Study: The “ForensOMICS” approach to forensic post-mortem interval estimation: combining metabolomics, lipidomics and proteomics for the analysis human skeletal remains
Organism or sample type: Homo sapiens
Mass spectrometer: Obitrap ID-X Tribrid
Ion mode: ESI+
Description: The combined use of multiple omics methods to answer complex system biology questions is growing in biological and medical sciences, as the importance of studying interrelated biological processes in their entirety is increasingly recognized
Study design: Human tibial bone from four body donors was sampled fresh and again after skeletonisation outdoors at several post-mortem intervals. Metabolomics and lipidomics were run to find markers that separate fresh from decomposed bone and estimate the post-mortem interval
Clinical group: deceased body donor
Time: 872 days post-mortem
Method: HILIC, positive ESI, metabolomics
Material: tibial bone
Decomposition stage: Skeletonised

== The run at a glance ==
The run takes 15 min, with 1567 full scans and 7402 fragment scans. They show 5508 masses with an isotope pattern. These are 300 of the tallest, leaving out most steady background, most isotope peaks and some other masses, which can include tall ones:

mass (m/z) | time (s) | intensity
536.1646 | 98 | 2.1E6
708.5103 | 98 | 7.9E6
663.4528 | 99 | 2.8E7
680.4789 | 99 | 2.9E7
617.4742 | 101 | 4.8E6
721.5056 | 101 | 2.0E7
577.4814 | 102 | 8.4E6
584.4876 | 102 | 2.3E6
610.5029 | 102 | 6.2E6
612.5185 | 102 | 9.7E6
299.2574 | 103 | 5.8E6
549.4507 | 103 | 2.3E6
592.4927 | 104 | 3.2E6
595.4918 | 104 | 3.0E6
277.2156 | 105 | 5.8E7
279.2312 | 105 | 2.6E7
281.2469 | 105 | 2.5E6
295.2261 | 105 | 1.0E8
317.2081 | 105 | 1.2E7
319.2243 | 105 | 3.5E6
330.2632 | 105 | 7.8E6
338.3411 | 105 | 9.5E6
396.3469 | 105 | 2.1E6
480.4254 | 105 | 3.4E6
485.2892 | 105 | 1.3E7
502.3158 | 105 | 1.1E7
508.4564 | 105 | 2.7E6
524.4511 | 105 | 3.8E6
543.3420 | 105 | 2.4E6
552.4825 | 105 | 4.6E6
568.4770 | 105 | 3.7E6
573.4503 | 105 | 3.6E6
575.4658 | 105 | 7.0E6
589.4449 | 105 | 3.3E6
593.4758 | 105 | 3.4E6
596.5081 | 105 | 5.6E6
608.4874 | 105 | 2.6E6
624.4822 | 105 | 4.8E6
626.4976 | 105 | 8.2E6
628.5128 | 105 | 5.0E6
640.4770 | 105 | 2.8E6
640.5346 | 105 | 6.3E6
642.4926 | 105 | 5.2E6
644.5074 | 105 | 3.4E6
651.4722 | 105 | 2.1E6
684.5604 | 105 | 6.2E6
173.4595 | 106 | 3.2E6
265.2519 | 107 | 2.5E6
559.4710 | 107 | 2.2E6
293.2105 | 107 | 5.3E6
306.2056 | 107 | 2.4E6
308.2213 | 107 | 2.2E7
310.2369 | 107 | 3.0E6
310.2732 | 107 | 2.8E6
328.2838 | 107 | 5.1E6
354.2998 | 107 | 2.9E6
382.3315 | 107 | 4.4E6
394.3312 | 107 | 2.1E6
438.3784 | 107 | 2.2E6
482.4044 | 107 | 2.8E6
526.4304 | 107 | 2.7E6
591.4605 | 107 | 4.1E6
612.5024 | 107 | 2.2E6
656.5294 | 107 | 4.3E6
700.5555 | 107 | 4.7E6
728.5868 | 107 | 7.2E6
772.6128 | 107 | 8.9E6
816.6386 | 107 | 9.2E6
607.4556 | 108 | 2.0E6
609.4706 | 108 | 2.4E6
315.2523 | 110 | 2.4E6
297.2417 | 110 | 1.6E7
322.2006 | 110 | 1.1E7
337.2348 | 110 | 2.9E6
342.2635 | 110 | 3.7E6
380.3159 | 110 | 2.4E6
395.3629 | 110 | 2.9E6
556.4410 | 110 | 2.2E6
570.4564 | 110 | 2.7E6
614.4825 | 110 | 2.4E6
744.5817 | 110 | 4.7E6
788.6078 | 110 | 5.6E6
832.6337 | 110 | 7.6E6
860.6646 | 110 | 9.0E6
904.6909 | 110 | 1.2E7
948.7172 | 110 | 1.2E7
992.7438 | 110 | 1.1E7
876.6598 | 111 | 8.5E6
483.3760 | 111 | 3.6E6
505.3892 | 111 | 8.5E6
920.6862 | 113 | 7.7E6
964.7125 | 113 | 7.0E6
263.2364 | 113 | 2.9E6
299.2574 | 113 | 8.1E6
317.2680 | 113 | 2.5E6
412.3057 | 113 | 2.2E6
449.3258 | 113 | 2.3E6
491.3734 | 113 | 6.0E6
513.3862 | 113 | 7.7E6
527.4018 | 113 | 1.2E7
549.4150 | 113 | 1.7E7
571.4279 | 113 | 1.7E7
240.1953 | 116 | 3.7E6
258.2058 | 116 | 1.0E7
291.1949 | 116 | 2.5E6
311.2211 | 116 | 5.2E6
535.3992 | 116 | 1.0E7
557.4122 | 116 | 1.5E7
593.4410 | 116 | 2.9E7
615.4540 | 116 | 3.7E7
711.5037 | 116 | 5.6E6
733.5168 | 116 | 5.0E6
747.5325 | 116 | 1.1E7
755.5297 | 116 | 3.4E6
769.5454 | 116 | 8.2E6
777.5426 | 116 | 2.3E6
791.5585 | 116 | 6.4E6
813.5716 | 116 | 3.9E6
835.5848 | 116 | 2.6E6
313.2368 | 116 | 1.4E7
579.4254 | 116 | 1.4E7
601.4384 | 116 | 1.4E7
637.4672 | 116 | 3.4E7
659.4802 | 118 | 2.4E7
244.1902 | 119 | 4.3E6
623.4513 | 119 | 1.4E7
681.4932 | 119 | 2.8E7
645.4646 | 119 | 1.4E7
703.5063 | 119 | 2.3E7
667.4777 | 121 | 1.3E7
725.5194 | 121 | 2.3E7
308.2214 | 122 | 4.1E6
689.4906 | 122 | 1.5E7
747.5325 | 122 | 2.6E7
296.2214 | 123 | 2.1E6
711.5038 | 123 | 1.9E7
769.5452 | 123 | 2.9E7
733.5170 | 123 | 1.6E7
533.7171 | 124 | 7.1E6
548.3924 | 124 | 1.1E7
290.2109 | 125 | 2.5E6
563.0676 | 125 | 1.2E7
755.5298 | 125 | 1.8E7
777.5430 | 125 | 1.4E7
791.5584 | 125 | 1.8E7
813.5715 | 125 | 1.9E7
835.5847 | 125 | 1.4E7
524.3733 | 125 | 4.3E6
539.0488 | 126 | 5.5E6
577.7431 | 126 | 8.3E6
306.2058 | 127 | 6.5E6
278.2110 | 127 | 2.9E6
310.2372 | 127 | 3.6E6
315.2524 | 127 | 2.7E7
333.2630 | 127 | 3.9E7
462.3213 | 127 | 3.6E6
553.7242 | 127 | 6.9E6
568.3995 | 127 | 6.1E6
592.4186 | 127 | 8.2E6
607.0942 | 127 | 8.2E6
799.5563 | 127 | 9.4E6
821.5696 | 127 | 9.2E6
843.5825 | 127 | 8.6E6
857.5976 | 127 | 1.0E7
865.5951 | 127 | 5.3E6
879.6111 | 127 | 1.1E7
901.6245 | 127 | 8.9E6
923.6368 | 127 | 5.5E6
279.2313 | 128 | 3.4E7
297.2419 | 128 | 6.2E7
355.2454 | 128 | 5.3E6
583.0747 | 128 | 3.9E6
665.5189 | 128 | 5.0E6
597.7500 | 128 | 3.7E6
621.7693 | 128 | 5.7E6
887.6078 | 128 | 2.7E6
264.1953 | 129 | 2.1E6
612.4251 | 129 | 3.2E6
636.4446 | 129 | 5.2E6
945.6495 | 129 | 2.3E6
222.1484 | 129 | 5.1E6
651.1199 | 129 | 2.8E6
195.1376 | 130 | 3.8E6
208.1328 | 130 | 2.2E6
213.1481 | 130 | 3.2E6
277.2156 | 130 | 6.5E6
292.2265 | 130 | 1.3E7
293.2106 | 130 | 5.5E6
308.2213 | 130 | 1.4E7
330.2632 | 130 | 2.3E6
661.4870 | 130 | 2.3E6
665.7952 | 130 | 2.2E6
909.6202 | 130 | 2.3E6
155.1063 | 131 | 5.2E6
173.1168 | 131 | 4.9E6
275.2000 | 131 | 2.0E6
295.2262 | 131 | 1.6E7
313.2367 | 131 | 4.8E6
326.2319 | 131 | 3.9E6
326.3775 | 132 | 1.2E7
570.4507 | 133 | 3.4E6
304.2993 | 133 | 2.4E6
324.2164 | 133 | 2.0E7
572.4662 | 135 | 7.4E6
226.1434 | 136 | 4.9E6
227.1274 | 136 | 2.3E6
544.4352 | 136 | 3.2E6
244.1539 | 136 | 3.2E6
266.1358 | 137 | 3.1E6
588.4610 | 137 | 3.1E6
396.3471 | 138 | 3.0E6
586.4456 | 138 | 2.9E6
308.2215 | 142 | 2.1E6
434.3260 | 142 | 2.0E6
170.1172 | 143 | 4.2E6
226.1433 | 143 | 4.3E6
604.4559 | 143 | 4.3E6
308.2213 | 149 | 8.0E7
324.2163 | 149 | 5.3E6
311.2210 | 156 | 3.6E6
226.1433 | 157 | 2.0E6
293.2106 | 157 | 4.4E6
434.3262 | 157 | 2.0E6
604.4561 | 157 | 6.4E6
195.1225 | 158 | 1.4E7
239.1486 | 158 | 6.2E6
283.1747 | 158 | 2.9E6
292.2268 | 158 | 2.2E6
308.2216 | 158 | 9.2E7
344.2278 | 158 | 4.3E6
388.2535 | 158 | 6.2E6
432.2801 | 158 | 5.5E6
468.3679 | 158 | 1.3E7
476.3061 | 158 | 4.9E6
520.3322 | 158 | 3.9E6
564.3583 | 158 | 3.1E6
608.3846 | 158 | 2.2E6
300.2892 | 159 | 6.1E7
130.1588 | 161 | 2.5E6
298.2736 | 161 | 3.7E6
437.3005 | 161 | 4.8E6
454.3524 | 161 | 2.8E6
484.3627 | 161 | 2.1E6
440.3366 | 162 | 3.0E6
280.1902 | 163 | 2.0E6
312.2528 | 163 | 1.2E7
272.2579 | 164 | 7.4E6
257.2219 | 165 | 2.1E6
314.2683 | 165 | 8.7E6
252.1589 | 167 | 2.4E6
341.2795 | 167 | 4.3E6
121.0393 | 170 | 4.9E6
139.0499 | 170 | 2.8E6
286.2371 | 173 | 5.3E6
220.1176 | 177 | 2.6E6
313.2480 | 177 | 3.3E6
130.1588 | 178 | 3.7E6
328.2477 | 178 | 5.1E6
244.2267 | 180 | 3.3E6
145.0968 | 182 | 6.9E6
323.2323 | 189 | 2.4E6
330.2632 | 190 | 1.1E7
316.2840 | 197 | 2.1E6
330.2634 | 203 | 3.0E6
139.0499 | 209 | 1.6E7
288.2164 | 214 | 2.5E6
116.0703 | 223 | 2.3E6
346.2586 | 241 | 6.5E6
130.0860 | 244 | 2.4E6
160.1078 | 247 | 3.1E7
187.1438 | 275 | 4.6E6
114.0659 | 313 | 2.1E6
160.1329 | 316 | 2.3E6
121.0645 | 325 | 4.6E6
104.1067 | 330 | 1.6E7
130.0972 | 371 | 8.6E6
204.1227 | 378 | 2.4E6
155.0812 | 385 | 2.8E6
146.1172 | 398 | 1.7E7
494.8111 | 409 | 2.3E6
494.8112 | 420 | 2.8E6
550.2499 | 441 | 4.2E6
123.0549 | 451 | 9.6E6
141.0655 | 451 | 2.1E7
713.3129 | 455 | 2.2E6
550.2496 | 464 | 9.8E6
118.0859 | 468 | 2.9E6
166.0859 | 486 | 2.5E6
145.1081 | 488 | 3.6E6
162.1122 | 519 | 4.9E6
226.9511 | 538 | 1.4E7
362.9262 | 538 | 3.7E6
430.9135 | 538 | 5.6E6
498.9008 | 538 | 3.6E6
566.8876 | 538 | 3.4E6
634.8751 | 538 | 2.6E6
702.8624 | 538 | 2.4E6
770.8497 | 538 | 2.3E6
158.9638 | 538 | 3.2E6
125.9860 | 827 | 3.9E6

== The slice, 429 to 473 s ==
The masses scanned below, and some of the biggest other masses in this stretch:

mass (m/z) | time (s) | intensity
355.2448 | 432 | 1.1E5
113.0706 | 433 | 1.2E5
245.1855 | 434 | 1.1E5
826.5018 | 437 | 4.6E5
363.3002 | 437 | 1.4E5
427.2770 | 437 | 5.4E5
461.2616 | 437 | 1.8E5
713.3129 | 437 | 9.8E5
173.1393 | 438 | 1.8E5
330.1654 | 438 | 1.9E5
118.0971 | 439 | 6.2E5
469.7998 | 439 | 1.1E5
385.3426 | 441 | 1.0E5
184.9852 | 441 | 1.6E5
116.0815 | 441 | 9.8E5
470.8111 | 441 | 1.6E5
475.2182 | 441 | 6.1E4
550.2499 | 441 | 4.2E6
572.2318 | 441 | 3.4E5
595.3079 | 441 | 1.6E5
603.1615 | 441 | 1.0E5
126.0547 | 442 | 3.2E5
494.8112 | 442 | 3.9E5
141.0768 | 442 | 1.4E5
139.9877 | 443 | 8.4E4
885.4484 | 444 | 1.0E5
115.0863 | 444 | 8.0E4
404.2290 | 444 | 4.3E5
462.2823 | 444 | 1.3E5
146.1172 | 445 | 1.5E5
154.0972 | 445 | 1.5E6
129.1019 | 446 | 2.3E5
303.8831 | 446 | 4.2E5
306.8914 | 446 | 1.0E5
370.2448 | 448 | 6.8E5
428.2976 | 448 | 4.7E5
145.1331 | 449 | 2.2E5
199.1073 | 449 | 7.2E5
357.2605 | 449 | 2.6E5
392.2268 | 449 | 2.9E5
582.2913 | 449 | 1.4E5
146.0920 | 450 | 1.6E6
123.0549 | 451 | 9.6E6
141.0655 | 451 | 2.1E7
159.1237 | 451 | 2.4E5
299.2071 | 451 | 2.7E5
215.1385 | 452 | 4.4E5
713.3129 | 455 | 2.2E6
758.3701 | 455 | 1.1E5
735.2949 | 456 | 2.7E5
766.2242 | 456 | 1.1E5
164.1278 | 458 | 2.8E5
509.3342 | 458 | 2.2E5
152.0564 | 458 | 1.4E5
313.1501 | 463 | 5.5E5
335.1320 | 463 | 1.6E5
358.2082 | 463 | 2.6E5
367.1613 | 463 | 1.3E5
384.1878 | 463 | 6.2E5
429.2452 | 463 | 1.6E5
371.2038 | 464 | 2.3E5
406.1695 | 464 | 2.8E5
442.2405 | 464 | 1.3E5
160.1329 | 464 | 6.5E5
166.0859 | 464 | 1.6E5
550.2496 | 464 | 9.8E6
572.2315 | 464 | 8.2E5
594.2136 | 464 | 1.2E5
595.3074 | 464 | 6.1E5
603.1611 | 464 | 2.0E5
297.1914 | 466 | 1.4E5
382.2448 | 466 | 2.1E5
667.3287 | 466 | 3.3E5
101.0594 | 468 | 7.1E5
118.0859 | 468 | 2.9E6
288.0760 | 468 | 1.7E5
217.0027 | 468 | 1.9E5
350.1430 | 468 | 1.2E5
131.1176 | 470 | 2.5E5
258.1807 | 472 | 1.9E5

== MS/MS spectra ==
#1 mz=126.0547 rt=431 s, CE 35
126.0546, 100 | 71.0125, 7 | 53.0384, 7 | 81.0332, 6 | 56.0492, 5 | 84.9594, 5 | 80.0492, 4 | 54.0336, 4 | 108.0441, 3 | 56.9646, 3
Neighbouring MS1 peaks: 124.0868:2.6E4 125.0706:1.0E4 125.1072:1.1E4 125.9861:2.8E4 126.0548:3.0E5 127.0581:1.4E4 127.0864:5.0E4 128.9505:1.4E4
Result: Likely formula C6H7NO2 ([M+H]+, ion C6H8NO2+). Estimated probability 0.95.
Candidates for C6H7NO2 [M+H]+, with the chance of each: 6% 2-methyl-4H-1,4-oxazepin-5-one, CC1=CNC(=O)C=CO1; 4% Cc1occc(=O)c1N (in silico); 3% Cc1c(N)occc1=O (in silico); 87% other
Peaks: 53.0384 C4H5+; 54.0336 C3H4N+; 56.0492 C3H6N+; 71.0125 C3H3O2+; 80.0492 C5H6N+; 81.0332 C5H5O+; 108.0441 C6H6NO+; 126.0546 C6H8NO2+ precursor

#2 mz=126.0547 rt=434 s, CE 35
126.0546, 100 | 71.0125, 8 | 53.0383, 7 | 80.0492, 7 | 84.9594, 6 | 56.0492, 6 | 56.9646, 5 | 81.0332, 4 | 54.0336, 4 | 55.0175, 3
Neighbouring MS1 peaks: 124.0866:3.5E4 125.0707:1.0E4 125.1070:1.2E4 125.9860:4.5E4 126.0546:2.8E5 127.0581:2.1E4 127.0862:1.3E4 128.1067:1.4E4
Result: Likely formula C6H7NO2 ([M+H]+, ion C6H8NO2+). Estimated probability 0.79.
Candidates for C6H7NO2 [M+H]+, with the chance of each: 9% 7-methyl-4H-1,4-oxazepin-5-one, CC1=CC(=O)NC=CO1; 6% 2-methyl-4H-1,4-oxazepin-5-one, CC1=CNC(=O)C=CO1; 4% Cc1occc(=O)c1N (in silico); 3% 2-methyl-1,4-oxazepin-6-ol, CC1=CN=CC(O)=CO1; 3% Cc1c(N)occc1=O (in silico); 75% other
Peaks: 53.0383 C4H5+; 54.0336 C3H4N+; 55.0175 C3H3O+; 56.0492 C3H6N+; 71.0125 C3H3O2+; 80.0492 C5H6N+; 81.0332 C5H5O+; 126.0546 C6H8NO2+ precursor

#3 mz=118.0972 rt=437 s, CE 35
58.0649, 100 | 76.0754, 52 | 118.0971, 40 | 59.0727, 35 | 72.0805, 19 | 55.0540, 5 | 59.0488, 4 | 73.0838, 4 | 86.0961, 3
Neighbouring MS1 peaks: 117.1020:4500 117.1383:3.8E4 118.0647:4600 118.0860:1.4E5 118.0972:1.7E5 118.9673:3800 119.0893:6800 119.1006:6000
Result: Likely formula C4H11N3O ([M+H]+, ion C4H12N3O+). Estimated probability 0.99. Class: Organonitrogen compounds.
Candidates for C4H11N3O [M+H]+, with the chance of each: 44% 2-(3-hydroxypropyl)guanidine, N=C(N)NCCCO; 56% other
Peaks: 58.0649 C3H8N+; 76.0754 C3H10NO+; 118.0971 C4H12N3O+ precursor

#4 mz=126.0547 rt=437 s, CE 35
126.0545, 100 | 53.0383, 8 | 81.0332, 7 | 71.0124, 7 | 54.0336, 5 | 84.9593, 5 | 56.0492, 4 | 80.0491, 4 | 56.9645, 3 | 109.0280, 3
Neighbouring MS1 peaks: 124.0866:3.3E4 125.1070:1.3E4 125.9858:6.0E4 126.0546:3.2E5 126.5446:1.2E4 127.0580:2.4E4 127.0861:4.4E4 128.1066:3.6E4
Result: Likely formula C6H7NO2 ([M+H]+, ion C6H8NO2+). Estimated probability 0.96.
Candidates for C6H7NO2 [M+H]+, with the chance of each: 6% 2-methyl-4H-1,4-oxazepin-5-one, CC1=CNC(=O)C=CO1; 4% Cc1occc(=O)c1N (in silico); 3% Cc1c(N)occc1=O (in silico); 87% other
Peaks: 53.0383 C4H5+; 54.0336 C3H4N+; 56.0492 C3H6N+; 71.0124 C3H3O2+; 80.0491 C5H6N+; 81.0332 C5H5O+; 109.0280 C6H5O2+; 126.0545 C6H8NO2+ precursor

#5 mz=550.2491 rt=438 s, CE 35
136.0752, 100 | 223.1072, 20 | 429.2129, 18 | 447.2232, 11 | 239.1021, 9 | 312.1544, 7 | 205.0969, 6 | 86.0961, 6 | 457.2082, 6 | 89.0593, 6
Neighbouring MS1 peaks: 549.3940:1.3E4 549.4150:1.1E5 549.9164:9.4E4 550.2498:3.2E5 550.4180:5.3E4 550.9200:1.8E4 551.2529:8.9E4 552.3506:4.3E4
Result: Likely formula C25H35N5O9 ([M+H]+, ion C25H36N5O9+). Estimated probability 0.97. Class: Polypeptides.
Candidates for C25H35N5O9 [M+H]+, with the chance of each: 12% CC(C)CC(NC(=O)C1CCC(=O)N1)C(=O)NC(CO)C(=O)NC(Cc1ccc(O)cc1)C(=O)NCC(=O)O (in silico); 4% CCC(C)C(NC(=O)C1CCC(=O)N1)C(=O)NC(CO)C(=O)NC(Cc1ccc(O)cc1)C(=O)NCC(=O)O (in silico); 84% other
Peaks: 86.0961 C5H12N+; 89.0593 C4H9O2+; 136.0752 C8H10NO+; 205.0969 C11H13N2O2+; 223.1072 C11H15N2O3+; 239.1021 C11H15N2O4+; 312.1544 C14H22N3O5+

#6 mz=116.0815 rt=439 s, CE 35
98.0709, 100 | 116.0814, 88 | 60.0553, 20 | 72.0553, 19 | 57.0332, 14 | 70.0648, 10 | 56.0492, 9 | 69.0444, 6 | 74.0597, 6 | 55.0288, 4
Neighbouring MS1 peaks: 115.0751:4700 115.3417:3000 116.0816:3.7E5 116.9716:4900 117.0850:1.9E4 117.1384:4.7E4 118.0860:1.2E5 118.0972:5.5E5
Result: Likely formula C4H9N3O ([M+H]+, ion C4H10N3O+). Estimated probability 0.72.
Candidates for C4H9N3O [M+H]+, with the chance of each: 34% 2-amino-1,4,5,6-tetrahydropyrimidin-6-ol, NC1=NCCC(O)N1; 4% 2-(3-oxopropyl)guanidine, NC(N)=NCCC=O; 62% other
Peaks: 56.0492 C3H6N+; 57.0332 C3H5O+; 69.0444 C3H5N2+; 98.0709 C4H8N3+; 116.0814 C4H10N3O+ precursor

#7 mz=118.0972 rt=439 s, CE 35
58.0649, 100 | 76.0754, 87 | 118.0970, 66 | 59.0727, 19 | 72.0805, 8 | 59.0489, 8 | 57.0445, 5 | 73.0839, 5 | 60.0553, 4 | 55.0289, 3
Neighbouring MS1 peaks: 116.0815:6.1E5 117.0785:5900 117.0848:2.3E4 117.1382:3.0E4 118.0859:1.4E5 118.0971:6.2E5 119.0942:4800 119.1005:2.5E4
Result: Likely formula C4H11N3O ([M+H]+, ion C4H12N3O+). Estimated probability 0.99. Class: Organonitrogen compounds.
Candidates for C4H11N3O [M+H]+, with the chance of each: 44% 2-(3-hydroxypropyl)guanidine, N=C(N)NCCCO; 56% other
Peaks: 57.0445 C2H5N2+; 58.0649 C3H8N+; 59.0489 C3H7O+; 76.0754 C3H10NO+; 118.0970 C4H12N3O+ precursor

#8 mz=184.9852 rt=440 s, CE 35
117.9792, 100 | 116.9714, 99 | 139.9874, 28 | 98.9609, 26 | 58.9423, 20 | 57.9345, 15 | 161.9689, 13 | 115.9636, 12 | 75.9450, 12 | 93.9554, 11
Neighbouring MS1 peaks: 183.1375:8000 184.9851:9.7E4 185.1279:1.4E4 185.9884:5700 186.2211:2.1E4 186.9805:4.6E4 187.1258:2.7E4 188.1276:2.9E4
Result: Reads as inorganic or metal-containing ion. Estimated probability 0.80.

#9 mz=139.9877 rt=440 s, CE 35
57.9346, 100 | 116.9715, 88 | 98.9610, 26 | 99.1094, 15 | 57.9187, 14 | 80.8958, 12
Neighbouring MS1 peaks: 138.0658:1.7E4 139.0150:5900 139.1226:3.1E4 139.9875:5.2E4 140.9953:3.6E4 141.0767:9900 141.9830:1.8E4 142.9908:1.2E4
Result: Reads as inorganic or metal-containing ion. Estimated probability 0.80.

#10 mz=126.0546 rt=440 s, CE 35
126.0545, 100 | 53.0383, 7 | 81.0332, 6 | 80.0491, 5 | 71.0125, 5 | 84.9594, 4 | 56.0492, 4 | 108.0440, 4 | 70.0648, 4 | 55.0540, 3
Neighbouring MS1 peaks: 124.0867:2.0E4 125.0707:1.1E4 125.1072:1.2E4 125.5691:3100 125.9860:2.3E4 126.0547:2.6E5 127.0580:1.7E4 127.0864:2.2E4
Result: Likely formula C6H7NO2 ([M+H]+, ion C6H8NO2+). Estimated probability 0.96.
Candidates for C6H7NO2 [M+H]+, with the chance of each: 6% 2-methyl-4H-1,4-oxazepin-5-one, CC1=CNC(=O)C=CO1; 4% Cc1occc(=O)c1N (in silico); 3% Cc1c(N)occc1=O (in silico); 87% other
Peaks: 53.0383 C4H5+; 55.0540 C4H7+; 56.0492 C3H6N+; 70.0648 C4H8N+; 71.0125 C3H3O2+; 80.0491 C5H6N+; 81.0332 C5H5O+; 108.0440 C6H6NO+; 126.0545 C6H8NO2+ precursor

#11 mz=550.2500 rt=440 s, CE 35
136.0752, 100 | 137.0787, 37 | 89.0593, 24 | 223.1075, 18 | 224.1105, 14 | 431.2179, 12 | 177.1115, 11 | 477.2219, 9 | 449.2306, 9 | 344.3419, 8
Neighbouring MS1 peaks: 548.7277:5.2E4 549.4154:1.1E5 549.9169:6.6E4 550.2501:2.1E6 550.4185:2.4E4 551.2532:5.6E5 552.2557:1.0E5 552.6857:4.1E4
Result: Likely formula C25H35N5O9 ([M+H]+, ion C25H36N5O9+). Estimated probability 0.85. Class: Polypeptides. A better scan would help confirm this.
Peaks: 89.0593 C4H9O2+; 136.0752 C8H10NO+; 177.1115 C8H17O4+; 223.1075 C11H15N2O3+; 477.2219 C24H33N2O8+

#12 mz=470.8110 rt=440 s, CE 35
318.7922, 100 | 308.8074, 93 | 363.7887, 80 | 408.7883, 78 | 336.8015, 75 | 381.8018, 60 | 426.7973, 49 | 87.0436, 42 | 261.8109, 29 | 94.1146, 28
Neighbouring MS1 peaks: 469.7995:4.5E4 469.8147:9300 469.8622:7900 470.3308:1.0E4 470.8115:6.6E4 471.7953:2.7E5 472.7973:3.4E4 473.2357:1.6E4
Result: Reads as inorganic or metal-containing ion. Estimated probability 0.80.

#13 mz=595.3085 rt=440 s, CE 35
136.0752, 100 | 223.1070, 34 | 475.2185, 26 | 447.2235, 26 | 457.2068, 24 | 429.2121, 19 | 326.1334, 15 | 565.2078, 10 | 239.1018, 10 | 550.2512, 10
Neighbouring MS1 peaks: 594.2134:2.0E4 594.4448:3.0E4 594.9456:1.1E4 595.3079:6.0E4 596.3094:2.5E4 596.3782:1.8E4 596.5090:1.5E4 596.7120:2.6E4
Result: Likely formula C27H39N5O9 ([M+NH4]+, ion C27H43N6O9+). Estimated probability 0.97. Class: Polypeptides.
Peaks: 136.0752 C8H10NO+; 223.1070 C11H15N2O3+; 239.1018 C11H15N2O4+; 326.1334 C14H20N3O6+; 429.2121 C22H29N4O5+

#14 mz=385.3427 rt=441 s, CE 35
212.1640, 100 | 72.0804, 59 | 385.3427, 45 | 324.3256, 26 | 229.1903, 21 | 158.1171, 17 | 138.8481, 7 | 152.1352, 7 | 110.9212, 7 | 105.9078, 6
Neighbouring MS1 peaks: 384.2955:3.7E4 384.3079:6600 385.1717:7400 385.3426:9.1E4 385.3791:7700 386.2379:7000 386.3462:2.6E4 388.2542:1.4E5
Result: Formula candidates: C22H45N2O3+, score 0.31. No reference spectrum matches.

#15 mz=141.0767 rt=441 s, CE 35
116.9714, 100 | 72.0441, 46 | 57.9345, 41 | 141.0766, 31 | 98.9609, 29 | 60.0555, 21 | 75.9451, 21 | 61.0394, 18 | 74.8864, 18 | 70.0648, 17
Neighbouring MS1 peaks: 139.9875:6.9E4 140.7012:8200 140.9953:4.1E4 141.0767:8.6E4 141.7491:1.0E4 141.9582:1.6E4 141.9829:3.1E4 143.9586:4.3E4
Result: Best ion formula, uncertain: C5H9N4O+. Much of the strong signal is not assigned to this ion.

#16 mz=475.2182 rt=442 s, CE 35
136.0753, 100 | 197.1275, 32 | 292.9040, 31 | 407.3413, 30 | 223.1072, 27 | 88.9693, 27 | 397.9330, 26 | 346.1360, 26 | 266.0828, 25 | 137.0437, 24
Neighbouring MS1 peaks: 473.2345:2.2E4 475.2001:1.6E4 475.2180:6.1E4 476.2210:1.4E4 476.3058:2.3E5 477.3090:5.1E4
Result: Comes out with scan 13, which has this ion among its fragments, so it may be a piece formed before the scan. From this scan alone: Best ion formula, uncertain: C23H31N4O7+. Estimated probability 0.51.
Peaks: 136.0753 C8H10NO+; 137.0437 C4H9O5+; 197.1275 C10H17N2O2+; 223.1072 C11H15N2O3+

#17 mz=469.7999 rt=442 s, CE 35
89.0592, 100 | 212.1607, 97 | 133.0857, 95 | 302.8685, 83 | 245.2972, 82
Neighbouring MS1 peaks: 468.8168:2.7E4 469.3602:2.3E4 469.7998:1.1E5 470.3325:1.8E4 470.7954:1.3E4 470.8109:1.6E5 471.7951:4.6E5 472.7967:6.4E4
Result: Reads as inorganic or metal-containing ion. A better scan would help confirm this. Estimated probability 0.78.

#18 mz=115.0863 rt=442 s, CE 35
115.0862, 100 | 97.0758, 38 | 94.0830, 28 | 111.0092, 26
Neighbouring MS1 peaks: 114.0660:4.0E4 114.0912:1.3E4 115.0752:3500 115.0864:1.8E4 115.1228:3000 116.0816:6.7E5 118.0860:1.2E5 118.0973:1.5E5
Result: Likely formula C5H10N2O ([M+H]+, ion C5H11N2O+).

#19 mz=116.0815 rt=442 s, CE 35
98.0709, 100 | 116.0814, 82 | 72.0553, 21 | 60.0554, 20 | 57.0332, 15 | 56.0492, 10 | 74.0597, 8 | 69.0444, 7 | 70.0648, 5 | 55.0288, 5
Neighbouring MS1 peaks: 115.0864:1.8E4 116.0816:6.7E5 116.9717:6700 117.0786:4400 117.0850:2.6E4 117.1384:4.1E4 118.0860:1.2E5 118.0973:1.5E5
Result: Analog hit: 3-Guanidinopropionic acid | N=C(N)NCCC(=O)O | [M+H]+ | delta -15.9949 | -O. (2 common, 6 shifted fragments) That gives C4H9N3O ([M+H]+). The scaffold is a hypothesis.
Peaks: 56.0492 C3H6N+; 57.0332 C3H5O+; 74.0597 C3H8NO+; 98.0709 C4H8N3+; 116.0814 C4H10N3O+ precursor

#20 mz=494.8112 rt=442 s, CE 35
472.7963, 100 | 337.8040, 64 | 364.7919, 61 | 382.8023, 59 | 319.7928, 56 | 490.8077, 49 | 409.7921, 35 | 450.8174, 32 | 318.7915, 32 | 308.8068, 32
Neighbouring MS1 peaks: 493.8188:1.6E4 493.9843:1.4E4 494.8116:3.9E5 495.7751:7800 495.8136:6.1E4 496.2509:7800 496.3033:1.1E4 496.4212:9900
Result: Reads as inorganic or metal-containing ion. Estimated probability 0.80.

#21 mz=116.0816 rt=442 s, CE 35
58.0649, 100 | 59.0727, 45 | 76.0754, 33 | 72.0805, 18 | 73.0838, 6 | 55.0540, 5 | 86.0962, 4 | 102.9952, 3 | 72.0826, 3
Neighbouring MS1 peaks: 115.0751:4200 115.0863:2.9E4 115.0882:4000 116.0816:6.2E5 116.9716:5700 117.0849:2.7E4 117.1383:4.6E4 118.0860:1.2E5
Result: Likely formula C4H9N3O ([M+H]+, ion C4H10N3O+). A better scan would help confirm this. Estimated probability 0.81.
Peaks: 58.0649 C3H8N+; 76.0754 C3H10NO+

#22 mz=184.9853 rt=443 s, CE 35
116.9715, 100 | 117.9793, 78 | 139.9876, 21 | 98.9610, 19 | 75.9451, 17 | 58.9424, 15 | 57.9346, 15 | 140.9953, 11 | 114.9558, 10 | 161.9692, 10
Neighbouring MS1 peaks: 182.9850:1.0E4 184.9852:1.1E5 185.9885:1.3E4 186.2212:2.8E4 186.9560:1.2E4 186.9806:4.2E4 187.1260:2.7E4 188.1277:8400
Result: Reads as inorganic or metal-containing ion. Estimated probability 0.80.

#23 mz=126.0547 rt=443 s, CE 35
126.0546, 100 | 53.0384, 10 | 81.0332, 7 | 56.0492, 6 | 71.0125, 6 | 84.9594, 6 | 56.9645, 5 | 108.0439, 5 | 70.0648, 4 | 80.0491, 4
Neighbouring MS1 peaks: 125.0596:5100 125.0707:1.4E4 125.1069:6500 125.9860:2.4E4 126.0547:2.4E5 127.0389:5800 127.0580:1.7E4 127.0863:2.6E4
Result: Likely formula C6H7NO2 ([M+H]+, ion C6H8NO2+). Estimated probability 0.79.
Candidates for C6H7NO2 [M+H]+, with the chance of each: 9% 7-methyl-4H-1,4-oxazepin-5-one, CC1=CC(=O)NC=CO1; 6% 2-methyl-4H-1,4-oxazepin-5-one, CC1=CNC(=O)C=CO1; 4% Cc1occc(=O)c1N (in silico); 3% 2-methyl-1,4-oxazepin-6-ol, CC1=CN=CC(O)=CO1; 3% Cc1c(N)occc1=O (in silico); 75% other
Peaks: 53.0384 C4H5+; 56.0492 C3H6N+; 70.0648 C4H8N+; 71.0125 C3H3O2+; 80.0491 C5H6N+; 81.0332 C5H5O+; 108.0439 C6H6NO+; 126.0546 C6H8NO2+ precursor

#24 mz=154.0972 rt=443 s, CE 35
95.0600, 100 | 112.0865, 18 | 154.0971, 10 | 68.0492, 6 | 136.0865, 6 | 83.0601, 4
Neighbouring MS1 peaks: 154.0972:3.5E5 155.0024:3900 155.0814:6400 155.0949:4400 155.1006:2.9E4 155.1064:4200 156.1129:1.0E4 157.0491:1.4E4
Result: Level 2: N-Acetylhistamine | C7H11N3O | [M+H]+ | C(Cc1cnc[nH]1)N=C(C)O. Compound class: Organic acids and derivatives / Carboxylic acids and derivatives.
Peaks: 68.0492 C4H6N+; 83.0601 C4H7N2+; 95.0600 C5H7N2+; 112.0865 C5H10N3+; 136.0865 C7H10N3+; 154.0971 C7H12N3O+ precursor

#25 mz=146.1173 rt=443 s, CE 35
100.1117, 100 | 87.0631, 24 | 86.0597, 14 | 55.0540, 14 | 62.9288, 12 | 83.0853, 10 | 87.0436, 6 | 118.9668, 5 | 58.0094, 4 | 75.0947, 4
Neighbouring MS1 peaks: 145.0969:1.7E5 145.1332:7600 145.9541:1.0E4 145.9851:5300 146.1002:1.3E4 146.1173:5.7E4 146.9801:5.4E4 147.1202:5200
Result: The ion is C7H16NO2+. Estimated probability 1.00. Class: Carboxylic acids and derivatives.
Peaks: 55.0540 C4H7+; 83.0853 C6H11+; 86.0597 C4H8NO+; 87.0436 C4H7O2+; 100.1117 C6H14N+

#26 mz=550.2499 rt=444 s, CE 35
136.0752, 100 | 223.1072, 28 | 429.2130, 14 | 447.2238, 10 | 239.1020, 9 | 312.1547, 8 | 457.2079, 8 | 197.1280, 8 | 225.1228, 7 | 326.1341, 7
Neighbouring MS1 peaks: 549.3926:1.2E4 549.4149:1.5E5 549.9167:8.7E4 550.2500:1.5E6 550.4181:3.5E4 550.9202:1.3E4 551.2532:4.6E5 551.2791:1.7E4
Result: Likely formula C25H35N5O9 ([M+H]+, ion C25H36N5O9+). Estimated probability 0.99. Class: Polypeptides.
Candidates for C25H35N5O9 [M+H]+, with the chance of each: 12% CC(C)CC(NC(=O)C1CCC(=O)N1)C(=O)NC(CO)C(=O)NC(Cc1ccc(O)cc1)C(=O)NCC(=O)O (in silico); 4% CCC(C)C(NC(=O)C1CCC(=O)N1)C(=O)NC(CO)C(=O)NC(Cc1ccc(O)cc1)C(=O)NCC(=O)O (in silico); 84% other
Peaks: 136.0752 C8H10NO+; 197.1280 C10H17N2O2+; 223.1072 C11H15N2O3+; 225.1228 C11H17N2O3+; 239.1020 C11H15N2O4+; 312.1547 C14H22N3O5+; 326.1341 C14H20N3O6+; 457.2079 C23H29N4O6+

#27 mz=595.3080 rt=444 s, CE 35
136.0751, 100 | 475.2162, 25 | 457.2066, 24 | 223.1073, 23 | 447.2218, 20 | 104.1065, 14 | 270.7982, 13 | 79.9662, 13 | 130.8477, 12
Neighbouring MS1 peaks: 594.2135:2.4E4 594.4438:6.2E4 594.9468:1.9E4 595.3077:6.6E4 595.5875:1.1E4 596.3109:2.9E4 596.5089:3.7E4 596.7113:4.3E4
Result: Likely formula C27H39N5O9 ([M+NH4]+, ion C27H43N6O9+). Estimated probability 0.92. Class: Polypeptides.
Peaks: 104.1065 C5H14NO+; 136.0751 C8H10NO+; 223.1073 C11H15N2O3+; 447.2218 C22H31N4O6+; 475.2162 C23H31N4O7+

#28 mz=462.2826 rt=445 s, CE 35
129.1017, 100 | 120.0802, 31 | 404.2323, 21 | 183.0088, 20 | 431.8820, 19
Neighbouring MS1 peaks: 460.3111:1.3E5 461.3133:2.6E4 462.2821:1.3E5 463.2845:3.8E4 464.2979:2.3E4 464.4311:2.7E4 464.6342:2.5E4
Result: Formula: undetermined. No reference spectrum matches.

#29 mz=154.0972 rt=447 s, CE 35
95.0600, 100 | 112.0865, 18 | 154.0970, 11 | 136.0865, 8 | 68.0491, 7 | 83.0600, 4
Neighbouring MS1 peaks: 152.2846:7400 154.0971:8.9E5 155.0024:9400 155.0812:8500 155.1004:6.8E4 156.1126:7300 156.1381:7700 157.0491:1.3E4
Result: Neutral formula C7H11N3O ([M+H]+); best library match N-Acetylhistamine, SMILES CC(O)=NCCc1cnc[nH]1. Class: Carboxylic acids and derivatives.
Peaks: 68.0491 C4H6N+; 83.0600 C4H7N2+; 95.0600 C5H7N2+; 112.0865 C5H10N3+; 136.0865 C7H10N3+; 154.0970 C7H12N3O+ precursor

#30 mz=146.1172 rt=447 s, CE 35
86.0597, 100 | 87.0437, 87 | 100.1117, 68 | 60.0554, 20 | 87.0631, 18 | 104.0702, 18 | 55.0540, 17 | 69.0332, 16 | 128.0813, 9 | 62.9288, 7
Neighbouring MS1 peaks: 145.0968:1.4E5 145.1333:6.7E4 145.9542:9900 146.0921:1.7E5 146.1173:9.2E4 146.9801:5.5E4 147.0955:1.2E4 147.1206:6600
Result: The ion is C7H16NO2+. Estimated probability 0.98.
Peaks: 55.0540 C4H7+; 69.0332 C4H5O+; 86.0597 C4H8NO+; 87.0437 C4H7O2+; 100.1117 C6H14N+; 104.0702 C4H10NO2+

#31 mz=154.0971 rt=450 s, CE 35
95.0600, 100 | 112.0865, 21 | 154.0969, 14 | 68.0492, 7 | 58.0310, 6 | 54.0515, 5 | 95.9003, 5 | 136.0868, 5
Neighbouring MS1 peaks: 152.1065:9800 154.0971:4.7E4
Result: The ion is C7H12N3O+. Estimated probability 1.00.
Peaks: 68.0492 C4H6N+; 95.0600 C5H7N2+; 112.0865 C5H10N3+; 136.0868 C7H10N3+; 154.0969 C7H12N3O+ precursor

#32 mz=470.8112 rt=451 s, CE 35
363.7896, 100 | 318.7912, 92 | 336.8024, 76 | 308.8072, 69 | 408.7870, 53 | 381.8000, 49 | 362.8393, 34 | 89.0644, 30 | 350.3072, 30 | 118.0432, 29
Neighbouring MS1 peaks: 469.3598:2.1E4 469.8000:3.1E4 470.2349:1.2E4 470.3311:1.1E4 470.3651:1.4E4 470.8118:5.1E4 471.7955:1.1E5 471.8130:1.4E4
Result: Reads as inorganic or metal-containing ion. Estimated probability 0.80.

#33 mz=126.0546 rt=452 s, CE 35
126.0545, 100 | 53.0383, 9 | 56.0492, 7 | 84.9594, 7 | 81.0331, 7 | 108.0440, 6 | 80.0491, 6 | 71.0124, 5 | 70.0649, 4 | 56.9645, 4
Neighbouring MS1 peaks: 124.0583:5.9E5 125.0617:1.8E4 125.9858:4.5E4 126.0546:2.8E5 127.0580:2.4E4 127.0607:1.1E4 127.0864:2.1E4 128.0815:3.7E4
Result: Likely formula C6H7NO2 ([M+H]+, ion C6H8NO2+). Estimated probability 0.78.
Candidates for C6H7NO2 [M+H]+, with the chance of each: 9% 7-methyl-4H-1,4-oxazepin-5-one, CC1=CC(=O)NC=CO1; 6% 2-methyl-4H-1,4-oxazepin-5-one, CC1=CNC(=O)C=CO1; 4% Cc1occc(=O)c1N (in silico); 3% 2-methyl-1,4-oxazepin-6-ol, CC1=CN=CC(O)=CO1; 3% Cc1c(N)occc1=O (in silico); 75% other
Peaks: 53.0383 C4H5+; 56.0492 C3H6N+; 70.0649 C4H8N+; 71.0124 C3H3O2+; 80.0491 C5H6N+; 81.0331 C5H5O+; 108.0440 C6H6NO+; 126.0545 C6H8NO2+ precursor

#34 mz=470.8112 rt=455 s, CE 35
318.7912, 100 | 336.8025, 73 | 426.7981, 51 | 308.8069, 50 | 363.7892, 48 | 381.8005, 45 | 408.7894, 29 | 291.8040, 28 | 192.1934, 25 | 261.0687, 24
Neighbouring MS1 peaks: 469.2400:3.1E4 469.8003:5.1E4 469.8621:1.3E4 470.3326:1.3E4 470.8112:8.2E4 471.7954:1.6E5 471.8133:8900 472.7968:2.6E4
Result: Reads as inorganic or metal-containing ion. Estimated probability 0.80.

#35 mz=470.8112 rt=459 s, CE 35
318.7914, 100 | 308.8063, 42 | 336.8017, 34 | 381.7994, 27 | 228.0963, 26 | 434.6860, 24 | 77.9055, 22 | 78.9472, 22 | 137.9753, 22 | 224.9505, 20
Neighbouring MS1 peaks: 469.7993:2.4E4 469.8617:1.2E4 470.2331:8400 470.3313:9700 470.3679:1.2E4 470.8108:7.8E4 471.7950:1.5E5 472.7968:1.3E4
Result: Reads as inorganic or metal-containing ion. Estimated probability 0.65.

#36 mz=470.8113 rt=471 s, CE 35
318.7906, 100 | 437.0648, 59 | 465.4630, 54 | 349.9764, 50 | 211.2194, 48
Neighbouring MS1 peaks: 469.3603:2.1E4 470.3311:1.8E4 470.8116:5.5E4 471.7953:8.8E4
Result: Reads as inorganic or metal-containing ion. A better scan would help confirm this. Estimated probability 0.78.

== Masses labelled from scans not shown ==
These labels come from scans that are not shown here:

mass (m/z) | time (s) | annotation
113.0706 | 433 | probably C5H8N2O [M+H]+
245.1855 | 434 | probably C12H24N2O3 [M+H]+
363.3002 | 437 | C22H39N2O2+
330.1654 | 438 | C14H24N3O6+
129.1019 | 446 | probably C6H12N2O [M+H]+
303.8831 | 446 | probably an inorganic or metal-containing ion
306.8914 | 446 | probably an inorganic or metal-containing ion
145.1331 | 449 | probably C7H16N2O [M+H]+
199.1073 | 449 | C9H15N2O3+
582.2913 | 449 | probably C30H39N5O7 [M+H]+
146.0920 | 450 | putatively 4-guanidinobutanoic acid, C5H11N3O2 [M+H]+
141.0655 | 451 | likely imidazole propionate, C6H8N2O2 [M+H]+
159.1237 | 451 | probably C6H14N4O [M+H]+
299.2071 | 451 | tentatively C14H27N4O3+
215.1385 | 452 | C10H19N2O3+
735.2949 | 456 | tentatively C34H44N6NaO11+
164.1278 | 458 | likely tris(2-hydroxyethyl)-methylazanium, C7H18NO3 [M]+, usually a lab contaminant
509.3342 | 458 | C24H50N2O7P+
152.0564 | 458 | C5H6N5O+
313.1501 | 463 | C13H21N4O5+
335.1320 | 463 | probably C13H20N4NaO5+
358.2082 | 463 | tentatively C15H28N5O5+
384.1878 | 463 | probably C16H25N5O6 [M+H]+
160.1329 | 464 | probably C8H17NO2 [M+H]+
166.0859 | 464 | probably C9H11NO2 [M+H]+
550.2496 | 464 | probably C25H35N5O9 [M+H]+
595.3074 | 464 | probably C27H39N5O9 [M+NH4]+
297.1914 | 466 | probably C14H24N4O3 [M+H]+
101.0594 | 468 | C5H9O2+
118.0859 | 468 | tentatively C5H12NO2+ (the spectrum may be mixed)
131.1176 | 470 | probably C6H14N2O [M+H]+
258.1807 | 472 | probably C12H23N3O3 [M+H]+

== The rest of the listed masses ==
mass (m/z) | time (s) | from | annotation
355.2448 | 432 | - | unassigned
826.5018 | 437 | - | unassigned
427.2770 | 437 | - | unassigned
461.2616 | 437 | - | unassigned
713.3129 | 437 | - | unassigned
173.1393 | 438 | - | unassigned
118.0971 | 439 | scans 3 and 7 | probably C4H11N3O [M+H]+
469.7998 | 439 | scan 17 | probably an inorganic or metal-containing ion
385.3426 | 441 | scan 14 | unassigned
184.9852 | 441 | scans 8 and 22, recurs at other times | probably an inorganic or metal-containing ion (perhaps background, or a peak's tail)
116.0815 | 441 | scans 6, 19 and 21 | probably C4H9N3O [M+H]+
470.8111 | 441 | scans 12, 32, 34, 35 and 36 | probably an inorganic or metal-containing ion
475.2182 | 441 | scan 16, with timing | C23H31N4O7+, probably an in-source fragment of the molecule that gives 595.3079 (C27H39N5O9)
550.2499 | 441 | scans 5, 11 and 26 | probably C25H35N5O9 [M+H]+
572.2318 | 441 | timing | probably [M+Na]+ of the molecule that gives 550.2499 (C25H35N5O9)
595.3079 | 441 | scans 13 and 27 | probably C27H39N5O9 [M+NH4]+
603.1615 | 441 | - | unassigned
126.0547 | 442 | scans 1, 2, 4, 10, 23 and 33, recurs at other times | probably C6H7NO2 [M+H]+ (perhaps background, or a peak's tail)
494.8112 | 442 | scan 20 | probably an inorganic or metal-containing ion
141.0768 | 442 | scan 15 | tentatively C5H9N4O+ (the spectrum may be mixed)
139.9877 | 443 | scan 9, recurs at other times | probably an inorganic or metal-containing ion (perhaps background, or a peak's tail)
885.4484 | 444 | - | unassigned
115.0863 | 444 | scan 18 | probably C5H10N2O [M+H]+
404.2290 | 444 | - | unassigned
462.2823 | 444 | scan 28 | unassigned
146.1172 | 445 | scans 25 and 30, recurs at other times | C7H16NO2+ (perhaps background, or a peak's tail)
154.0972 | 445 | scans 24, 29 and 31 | putatively N-Acetylhistamine, C7H11N3O [M+H]+
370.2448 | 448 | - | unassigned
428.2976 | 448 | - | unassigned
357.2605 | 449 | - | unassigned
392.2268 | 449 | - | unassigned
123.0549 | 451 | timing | probably [M+H-H2O]+ of the molecule that gives 141.0655 (likely imidazole propionate)
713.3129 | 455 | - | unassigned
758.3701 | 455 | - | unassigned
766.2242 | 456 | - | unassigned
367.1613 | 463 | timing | probably [M+H-NH3]+ of the molecule that gives 384.1878 (C16H25N5O6)
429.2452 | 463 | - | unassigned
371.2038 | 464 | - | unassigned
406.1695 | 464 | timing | probably [M+Na]+ of the molecule that gives 384.1878 (C16H25N5O6)
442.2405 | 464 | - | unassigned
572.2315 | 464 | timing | probably [M+Na]+ of the molecule that gives 550.2496 (C25H35N5O9)
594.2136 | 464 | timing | probably [M+2Na-H]+ of the molecule that gives 550.2496 (C25H35N5O9)
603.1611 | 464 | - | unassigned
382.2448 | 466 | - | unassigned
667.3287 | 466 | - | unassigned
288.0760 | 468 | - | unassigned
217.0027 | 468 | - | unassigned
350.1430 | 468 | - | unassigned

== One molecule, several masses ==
- At 441 s, 2 masses probably come from one molecule, C25H35N5O9: 550.2499 [M+H]+ and 572.2318 [M+Na]+.
- At 441 s, 2 masses probably come from one molecule, C27H39N5O9: 595.3079 [M+NH4]+ and 475.2182 fragment.
- At 451 s, 2 masses probably come from one molecule, likely imidazole propionate (C6H8N2O2): 141.0655 [M+H]+ and 123.0549 [M+H-H2O]+.
- At 463 s, 3 masses probably come from one molecule, C16H25N5O6: 384.1878 [M+H]+, 406.1695 [M+Na]+ and 367.1613 [M+H-NH3]+.
- At 464 s, 3 masses probably come from one molecule, C25H35N5O9: 550.2496 [M+H]+, 572.2315 [M+Na]+ and 594.2136 [M+2Na-H]+.